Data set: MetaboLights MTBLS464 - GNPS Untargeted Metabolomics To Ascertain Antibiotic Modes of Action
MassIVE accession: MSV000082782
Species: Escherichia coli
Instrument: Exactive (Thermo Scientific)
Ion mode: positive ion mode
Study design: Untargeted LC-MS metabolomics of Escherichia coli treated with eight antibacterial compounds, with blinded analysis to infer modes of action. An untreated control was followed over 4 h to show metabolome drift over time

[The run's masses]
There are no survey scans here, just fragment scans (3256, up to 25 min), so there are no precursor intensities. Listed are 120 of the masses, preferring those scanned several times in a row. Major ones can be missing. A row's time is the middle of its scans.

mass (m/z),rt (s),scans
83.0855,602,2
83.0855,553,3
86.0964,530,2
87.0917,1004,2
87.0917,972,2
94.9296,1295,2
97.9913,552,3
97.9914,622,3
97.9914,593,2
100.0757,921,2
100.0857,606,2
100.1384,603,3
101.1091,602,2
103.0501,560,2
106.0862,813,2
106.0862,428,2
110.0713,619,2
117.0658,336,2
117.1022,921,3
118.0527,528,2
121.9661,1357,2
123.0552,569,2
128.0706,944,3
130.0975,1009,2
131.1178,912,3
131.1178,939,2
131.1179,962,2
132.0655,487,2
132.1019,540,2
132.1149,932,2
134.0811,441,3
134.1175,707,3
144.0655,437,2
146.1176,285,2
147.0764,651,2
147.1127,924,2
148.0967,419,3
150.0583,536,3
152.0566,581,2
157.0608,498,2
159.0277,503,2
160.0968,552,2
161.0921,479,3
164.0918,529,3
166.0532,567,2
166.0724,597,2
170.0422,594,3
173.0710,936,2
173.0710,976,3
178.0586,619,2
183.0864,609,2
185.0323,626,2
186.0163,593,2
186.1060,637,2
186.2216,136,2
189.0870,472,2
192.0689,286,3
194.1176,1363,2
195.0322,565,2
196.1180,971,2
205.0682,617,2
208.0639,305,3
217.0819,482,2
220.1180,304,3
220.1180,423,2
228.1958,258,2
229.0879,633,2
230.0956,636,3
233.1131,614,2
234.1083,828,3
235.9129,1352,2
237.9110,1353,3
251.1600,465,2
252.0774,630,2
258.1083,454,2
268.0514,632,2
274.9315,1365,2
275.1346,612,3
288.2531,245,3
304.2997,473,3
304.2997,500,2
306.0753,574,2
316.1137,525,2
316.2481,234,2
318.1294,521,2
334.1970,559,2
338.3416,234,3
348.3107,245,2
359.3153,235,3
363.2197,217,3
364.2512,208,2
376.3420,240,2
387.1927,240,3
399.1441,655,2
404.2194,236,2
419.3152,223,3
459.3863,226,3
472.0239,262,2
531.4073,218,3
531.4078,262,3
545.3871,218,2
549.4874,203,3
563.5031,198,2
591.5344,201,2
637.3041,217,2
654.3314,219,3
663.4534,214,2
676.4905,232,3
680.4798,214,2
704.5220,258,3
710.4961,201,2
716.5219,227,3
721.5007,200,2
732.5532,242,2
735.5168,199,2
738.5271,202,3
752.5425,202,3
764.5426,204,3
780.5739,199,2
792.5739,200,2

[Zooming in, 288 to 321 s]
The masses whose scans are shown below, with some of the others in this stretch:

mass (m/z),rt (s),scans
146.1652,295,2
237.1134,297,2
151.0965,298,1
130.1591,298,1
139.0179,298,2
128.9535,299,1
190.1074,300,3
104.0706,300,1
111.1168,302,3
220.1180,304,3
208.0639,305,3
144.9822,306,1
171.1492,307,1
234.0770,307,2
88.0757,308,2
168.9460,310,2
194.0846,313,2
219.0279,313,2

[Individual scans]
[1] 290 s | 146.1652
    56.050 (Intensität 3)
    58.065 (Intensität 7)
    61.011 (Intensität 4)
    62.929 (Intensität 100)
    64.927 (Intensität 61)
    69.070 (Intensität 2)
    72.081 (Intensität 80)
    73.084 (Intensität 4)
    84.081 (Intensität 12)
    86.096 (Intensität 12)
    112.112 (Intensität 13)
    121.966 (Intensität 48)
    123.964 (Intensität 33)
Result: Ion formula C7H20N3+; adduct and structure open. Much of the strong signal is not assigned to this ion.

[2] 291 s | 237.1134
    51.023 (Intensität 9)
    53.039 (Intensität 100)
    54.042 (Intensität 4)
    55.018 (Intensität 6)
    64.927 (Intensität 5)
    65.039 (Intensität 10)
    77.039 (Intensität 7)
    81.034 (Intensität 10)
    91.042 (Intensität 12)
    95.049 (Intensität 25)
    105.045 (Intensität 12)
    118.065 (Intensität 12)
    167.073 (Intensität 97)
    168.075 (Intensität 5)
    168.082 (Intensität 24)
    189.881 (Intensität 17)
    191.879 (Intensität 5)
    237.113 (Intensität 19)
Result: Tentative formulas, best first: C14H13N4+, score 0.82. If right, neutral C14H12N4, [M+H]+. If C14H13N4+: peaks explained: 168.082 C12H10N+, 118.065 C8H8N+, 105.045 C6H5N2+, 77.039 C6H5+, 65.039 C5H5+, 53.039 C4H5+, 51.023 C4H3+.

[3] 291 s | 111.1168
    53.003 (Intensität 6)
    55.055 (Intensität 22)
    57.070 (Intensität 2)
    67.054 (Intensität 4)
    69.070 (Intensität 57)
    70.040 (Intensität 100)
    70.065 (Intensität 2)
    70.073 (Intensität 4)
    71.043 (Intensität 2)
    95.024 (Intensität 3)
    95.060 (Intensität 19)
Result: Ion formula C8H15+; adduct and structure open. Much of the strong signal is not assigned to this ion.

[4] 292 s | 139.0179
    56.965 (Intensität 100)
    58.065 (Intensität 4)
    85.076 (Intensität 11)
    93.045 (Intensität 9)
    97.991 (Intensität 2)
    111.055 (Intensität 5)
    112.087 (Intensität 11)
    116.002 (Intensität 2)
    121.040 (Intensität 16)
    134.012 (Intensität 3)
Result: Not annotated.

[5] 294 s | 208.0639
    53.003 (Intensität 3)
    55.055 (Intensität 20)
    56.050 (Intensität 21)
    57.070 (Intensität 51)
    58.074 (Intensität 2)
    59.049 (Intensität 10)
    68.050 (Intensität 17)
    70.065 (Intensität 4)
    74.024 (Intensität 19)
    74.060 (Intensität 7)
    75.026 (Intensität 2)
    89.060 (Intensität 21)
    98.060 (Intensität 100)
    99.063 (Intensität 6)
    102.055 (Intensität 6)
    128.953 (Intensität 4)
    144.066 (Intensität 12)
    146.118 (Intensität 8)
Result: C7H14NO4S+; most likely C7H13NO4S as [M+H]+. No structure assigned.
Candidates for C7H13NO4S [M+H]+, with the chance of each: N-Acetylmethionine sulfoxide, CC(=O)NC(CCS(C)=O)C(=O)O (0.12) | other (0.88)
Peak formulas, by exact mass: m/z 144.066 C6H10NO3+ (loss of CH4OS) | m/z 102.055 C4H8NO2+ | m/z 98.060 C5H8NO+ | m/z 89.060 C4H9O2+ | m/z 74.060 C3H8NO+ | m/z 74.024 C2H4NO2+ | m/z 68.050 C4H6N+ | m/z 59.049 C3H7O+ | m/z 57.070 C4H9+ | m/z 56.050 C3H6N+ | m/z 55.055 C4H7+

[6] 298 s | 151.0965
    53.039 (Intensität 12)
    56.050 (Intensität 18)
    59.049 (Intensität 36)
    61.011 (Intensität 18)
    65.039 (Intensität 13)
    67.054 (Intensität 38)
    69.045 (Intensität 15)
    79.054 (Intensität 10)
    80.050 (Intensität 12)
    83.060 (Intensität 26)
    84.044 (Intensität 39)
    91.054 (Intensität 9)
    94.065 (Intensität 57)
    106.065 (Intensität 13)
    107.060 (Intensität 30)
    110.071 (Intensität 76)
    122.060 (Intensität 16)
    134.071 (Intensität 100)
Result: Ion formula probably C6H15O4+. This spectrum alone may not be enough to confirm it. Much of the strong signal is not assigned to this ion.

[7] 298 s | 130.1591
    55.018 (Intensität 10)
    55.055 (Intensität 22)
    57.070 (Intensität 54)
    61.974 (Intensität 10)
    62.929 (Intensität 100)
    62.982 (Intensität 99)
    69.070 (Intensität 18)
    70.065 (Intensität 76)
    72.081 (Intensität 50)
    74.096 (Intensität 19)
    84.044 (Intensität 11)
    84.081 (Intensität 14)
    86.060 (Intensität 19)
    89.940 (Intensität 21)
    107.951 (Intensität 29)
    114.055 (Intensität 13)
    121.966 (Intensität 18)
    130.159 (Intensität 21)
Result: Ion formula probably C8H20N+. Much of the strong signal is not assigned to this ion.

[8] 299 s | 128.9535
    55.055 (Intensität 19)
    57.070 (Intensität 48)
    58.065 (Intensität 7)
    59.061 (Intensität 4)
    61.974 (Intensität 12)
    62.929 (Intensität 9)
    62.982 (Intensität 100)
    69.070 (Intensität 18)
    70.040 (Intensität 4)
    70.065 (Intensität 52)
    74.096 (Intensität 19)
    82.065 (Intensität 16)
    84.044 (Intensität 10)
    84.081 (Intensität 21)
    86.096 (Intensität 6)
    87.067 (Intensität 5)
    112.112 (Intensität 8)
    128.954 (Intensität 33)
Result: Unknown.

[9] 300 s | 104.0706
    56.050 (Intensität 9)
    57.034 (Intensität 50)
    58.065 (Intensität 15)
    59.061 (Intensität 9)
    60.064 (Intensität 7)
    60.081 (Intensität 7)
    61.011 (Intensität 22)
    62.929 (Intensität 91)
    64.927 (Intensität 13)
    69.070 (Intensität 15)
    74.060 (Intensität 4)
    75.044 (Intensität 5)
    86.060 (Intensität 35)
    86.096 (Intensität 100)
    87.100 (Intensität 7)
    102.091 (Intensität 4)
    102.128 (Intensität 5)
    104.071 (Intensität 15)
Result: C4H10NO2+; most likely C4H9NO2 as [M+H]+. No structure assigned. Much of the strong signal is not assigned to this ion.

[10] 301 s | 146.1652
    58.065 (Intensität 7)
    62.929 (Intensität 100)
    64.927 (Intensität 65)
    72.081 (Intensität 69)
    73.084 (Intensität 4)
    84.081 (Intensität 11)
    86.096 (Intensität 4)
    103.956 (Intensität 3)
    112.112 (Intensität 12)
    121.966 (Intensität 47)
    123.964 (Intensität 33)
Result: Ion formula C7H20N3+; adduct and structure open. Much of the strong signal is not assigned to this ion.

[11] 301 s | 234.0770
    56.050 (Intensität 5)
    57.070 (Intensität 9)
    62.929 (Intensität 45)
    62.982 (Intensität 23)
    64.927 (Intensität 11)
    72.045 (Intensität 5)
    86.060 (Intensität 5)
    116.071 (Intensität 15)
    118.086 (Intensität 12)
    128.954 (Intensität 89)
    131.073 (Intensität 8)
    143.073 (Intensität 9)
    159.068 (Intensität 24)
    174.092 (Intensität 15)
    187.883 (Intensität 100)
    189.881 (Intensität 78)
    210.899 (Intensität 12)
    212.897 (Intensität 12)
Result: Ion formula C7H17NNaO4S+; adduct and structure open. Another ion of the same compound would help confirm this. Much of the strong signal is not assigned to this ion.

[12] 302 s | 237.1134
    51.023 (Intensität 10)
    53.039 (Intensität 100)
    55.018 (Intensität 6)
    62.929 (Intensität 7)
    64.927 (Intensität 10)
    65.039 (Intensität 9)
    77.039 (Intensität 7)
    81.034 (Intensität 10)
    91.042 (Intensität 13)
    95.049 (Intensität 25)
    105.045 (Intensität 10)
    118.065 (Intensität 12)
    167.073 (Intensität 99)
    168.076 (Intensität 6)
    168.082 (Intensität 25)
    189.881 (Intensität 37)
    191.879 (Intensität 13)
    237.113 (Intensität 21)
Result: By mass alone: 118.065 C8H8N+, 105.045 C6H5N2+, 95.049 C6H7O+, 81.034 C5H5O+, 77.039 C6H5+, 65.039 C5H5+, 55.018 C3H3O+, 53.039 C4H5+, 51.023 C4H3+.

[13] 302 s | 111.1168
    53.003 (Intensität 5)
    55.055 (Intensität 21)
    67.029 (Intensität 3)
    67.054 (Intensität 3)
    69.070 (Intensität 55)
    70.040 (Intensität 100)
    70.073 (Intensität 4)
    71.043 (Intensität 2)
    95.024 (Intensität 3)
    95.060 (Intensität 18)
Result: Ion formula C8H15+; adduct and structure open. Much of the strong signal is not assigned to this ion.

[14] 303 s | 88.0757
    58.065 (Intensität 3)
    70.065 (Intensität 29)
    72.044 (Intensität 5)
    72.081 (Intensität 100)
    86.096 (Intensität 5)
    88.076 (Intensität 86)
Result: C4H10NO+; most likely C4H9NO as [M+H]+. No structure assigned.

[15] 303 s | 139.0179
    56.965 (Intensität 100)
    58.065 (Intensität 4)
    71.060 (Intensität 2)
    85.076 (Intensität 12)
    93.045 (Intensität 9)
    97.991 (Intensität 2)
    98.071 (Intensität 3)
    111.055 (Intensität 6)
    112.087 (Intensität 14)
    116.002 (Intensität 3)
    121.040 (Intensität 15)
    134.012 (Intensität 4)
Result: No annotation.

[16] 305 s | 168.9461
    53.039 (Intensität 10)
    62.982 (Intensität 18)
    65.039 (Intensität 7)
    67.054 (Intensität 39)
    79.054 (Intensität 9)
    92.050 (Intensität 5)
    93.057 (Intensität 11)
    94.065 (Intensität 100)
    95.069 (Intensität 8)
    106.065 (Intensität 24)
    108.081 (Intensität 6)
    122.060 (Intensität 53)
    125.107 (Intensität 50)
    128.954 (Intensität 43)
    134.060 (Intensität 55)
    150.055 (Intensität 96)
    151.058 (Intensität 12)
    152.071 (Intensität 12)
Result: Not annotated.

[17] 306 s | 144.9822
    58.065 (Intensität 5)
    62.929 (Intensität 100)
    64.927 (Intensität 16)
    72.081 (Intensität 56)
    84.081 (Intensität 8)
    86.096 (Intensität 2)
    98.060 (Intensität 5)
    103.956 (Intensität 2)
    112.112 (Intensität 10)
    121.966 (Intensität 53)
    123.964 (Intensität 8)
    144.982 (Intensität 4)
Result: No confident match or formula.

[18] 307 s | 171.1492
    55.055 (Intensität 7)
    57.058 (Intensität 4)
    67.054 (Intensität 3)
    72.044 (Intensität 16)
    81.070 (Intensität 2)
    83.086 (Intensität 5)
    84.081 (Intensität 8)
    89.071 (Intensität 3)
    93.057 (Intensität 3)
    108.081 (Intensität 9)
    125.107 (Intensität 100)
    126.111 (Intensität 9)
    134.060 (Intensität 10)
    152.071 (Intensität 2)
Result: C9H19N2O+; most likely C9H18N2O as [M+H]+. No structure assigned.
Peak formulas, by exact mass: m/z 125.107 C7H13N2+ (loss of C2H6O) | m/z 108.081 C7H10N+ | m/z 84.081 C5H10N+ (loss of C4H9NO) | m/z 83.086 C6H11+ (loss of C3H8N2O) | m/z 72.044 C3H6NO+ (loss of C6H13N) | m/z 55.055 C4H7+

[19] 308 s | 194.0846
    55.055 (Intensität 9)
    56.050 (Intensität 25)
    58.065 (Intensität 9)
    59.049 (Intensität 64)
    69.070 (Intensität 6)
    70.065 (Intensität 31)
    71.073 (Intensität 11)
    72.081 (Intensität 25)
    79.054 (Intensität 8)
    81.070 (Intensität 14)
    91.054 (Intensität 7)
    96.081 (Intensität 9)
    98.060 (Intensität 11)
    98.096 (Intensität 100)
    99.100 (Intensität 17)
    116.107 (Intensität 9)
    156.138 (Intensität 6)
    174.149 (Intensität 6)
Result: C7H16NO3S+; most likely C7H15NO3S as [M+H]+. No structure assigned.
Peak formulas, by exact mass: m/z 116.107 C6H14NO+ (loss of CH2O2S) | m/z 98.096 C6H12N+ (loss of CH4O3S) | m/z 98.060 C5H8NO+ | m/z 96.081 C6H10N+ | m/z 91.054 C7H7+ | m/z 81.070 C6H9+ | m/z 79.054 C6H7+ | m/z 72.081 C4H10N+ | m/z 70.065 C4H8N+ | m/z 69.070 C5H9+ | m/z 59.049 C3H7O+ | m/z 58.065 C3H8N+ | m/z 56.050 C3H6N+ | m/z 55.055 C4H7+

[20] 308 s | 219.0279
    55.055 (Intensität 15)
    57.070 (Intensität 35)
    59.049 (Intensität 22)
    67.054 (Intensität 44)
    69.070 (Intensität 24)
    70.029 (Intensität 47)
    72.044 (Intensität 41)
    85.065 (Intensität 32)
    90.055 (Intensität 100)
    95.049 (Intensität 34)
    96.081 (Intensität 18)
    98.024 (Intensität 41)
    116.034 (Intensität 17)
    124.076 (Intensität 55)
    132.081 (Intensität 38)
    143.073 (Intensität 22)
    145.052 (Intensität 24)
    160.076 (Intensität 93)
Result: By mass alone: 116.034 C4H6NO3+, 98.024 C4H4NO2+, 95.049 C6H7O+, 90.055 C3H8NO2+, 72.044 C3H6NO+, 70.029 C3H4NO+, 67.054 C5H7+, 59.049 C3H7O+.

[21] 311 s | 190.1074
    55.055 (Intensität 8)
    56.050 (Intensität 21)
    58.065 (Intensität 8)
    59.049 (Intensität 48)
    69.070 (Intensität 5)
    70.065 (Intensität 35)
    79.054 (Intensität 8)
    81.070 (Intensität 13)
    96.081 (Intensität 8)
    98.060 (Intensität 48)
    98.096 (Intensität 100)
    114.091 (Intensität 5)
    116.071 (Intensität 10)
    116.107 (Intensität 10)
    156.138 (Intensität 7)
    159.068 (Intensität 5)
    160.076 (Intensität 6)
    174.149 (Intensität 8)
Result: Ion formula C8H16NO4+; adduct and structure open.
Peak formulas, by exact mass: m/z 116.107 C6H14NO+ (loss of C2H2O3) | m/z 116.071 C5H10NO2+ (loss of C3H6O2) | m/z 114.091 C6H12NO+ (loss of C2H4O3) | m/z 98.096 C6H12N+ (loss of C2H4O4) | m/z 98.060 C5H8NO+ (loss of C3H8O3) | m/z 96.081 C6H10N+ (loss of C2H6O4) | m/z 81.070 C6H9+ | m/z 79.054 C6H7+ | m/z 70.065 C4H8N+ | m/z 69.070 C5H9+ | m/z 59.049 C3H7O+ | m/z 58.065 C3H8N+ | m/z 56.050 C3H6N+ | m/z 55.055 C4H7+

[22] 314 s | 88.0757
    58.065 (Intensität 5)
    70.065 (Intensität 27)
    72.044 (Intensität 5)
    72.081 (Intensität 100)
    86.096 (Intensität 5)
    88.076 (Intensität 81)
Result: C4H10NO+; most likely C4H9NO as [M+H]+. No structure assigned.

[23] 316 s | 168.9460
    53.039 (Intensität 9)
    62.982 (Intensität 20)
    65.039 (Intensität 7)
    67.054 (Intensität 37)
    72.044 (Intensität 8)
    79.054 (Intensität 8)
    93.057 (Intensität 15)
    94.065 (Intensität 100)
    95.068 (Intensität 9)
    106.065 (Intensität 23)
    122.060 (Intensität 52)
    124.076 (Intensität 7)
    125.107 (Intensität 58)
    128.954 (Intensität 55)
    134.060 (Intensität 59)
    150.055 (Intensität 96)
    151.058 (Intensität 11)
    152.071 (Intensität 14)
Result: Not annotated.

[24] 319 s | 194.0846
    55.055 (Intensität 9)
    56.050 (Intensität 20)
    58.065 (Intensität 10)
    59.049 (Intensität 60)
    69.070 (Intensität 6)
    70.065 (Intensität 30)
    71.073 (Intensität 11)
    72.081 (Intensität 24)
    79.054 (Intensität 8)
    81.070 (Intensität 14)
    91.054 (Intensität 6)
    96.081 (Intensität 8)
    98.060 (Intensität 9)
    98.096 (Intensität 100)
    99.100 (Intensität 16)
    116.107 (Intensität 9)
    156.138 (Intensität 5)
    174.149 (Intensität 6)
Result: C7H16NO3S+; most likely C7H15NO3S as [M+H]+. No structure assigned.
Peak formulas, by exact mass: m/z 116.107 C6H14NO+ (loss of CH2O2S) | m/z 98.096 C6H12N+ (loss of CH4O3S) | m/z 98.060 C5H8NO+ | m/z 96.081 C6H10N+ | m/z 91.054 C7H7+ | m/z 81.070 C6H9+ | m/z 79.054 C6H7+ | m/z 72.081 C4H10N+ | m/z 70.065 C4H8N+ | m/z 69.070 C5H9+ | m/z 59.049 C3H7O+ | m/z 58.065 C3H8N+ | m/z 56.050 C3H6N+ | m/z 55.055 C4H7+

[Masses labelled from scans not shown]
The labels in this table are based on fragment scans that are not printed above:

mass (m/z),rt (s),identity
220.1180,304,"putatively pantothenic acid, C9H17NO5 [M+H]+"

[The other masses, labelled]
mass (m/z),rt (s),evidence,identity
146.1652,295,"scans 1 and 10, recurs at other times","probably C7H20N3+ (the spectrum may be mixed) (perhaps background, or a peak's tail)"
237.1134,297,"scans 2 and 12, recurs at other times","not assigned (perhaps background, or a peak's tail)"
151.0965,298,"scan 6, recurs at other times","tentatively C6H15O4+ (the spectrum may be mixed) (perhaps background, or a peak's tail)"
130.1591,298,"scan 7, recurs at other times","tentatively C8H20N+ (the spectrum may be mixed) (perhaps background, or a peak's tail)"
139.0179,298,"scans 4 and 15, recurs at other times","not assigned (perhaps background, or a peak's tail)"
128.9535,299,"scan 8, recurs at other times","not assigned (perhaps background, or a peak's tail)"
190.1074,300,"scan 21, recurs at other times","C8H16NO4+ (perhaps background, or a peak's tail)"
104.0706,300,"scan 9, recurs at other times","probably C4H9NO2 [M+H]+ (the spectrum may be mixed) (perhaps background, or a peak's tail)"
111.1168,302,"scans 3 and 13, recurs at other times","probably C8H15+ (the spectrum may be mixed) (perhaps background, or a peak's tail)"
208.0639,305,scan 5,probably C7H13NO4S [M+H]+
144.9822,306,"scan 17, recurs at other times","not assigned (perhaps background, or a peak's tail)"
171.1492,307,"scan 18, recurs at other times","probably C9H18N2O [M+H]+ (perhaps background, or a peak's tail)"
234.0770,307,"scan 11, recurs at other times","probably C7H17NNaO4S+ (the spectrum may be mixed) (perhaps background, or a peak's tail)"
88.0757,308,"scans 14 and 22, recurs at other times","probably C4H9NO [M+H]+ (perhaps background, or a peak's tail)"
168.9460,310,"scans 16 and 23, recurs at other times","not assigned (perhaps background, or a peak's tail)"
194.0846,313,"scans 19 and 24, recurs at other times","probably C7H15NO3S [M+H]+ (perhaps background, or a peak's tail)"
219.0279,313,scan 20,not assigned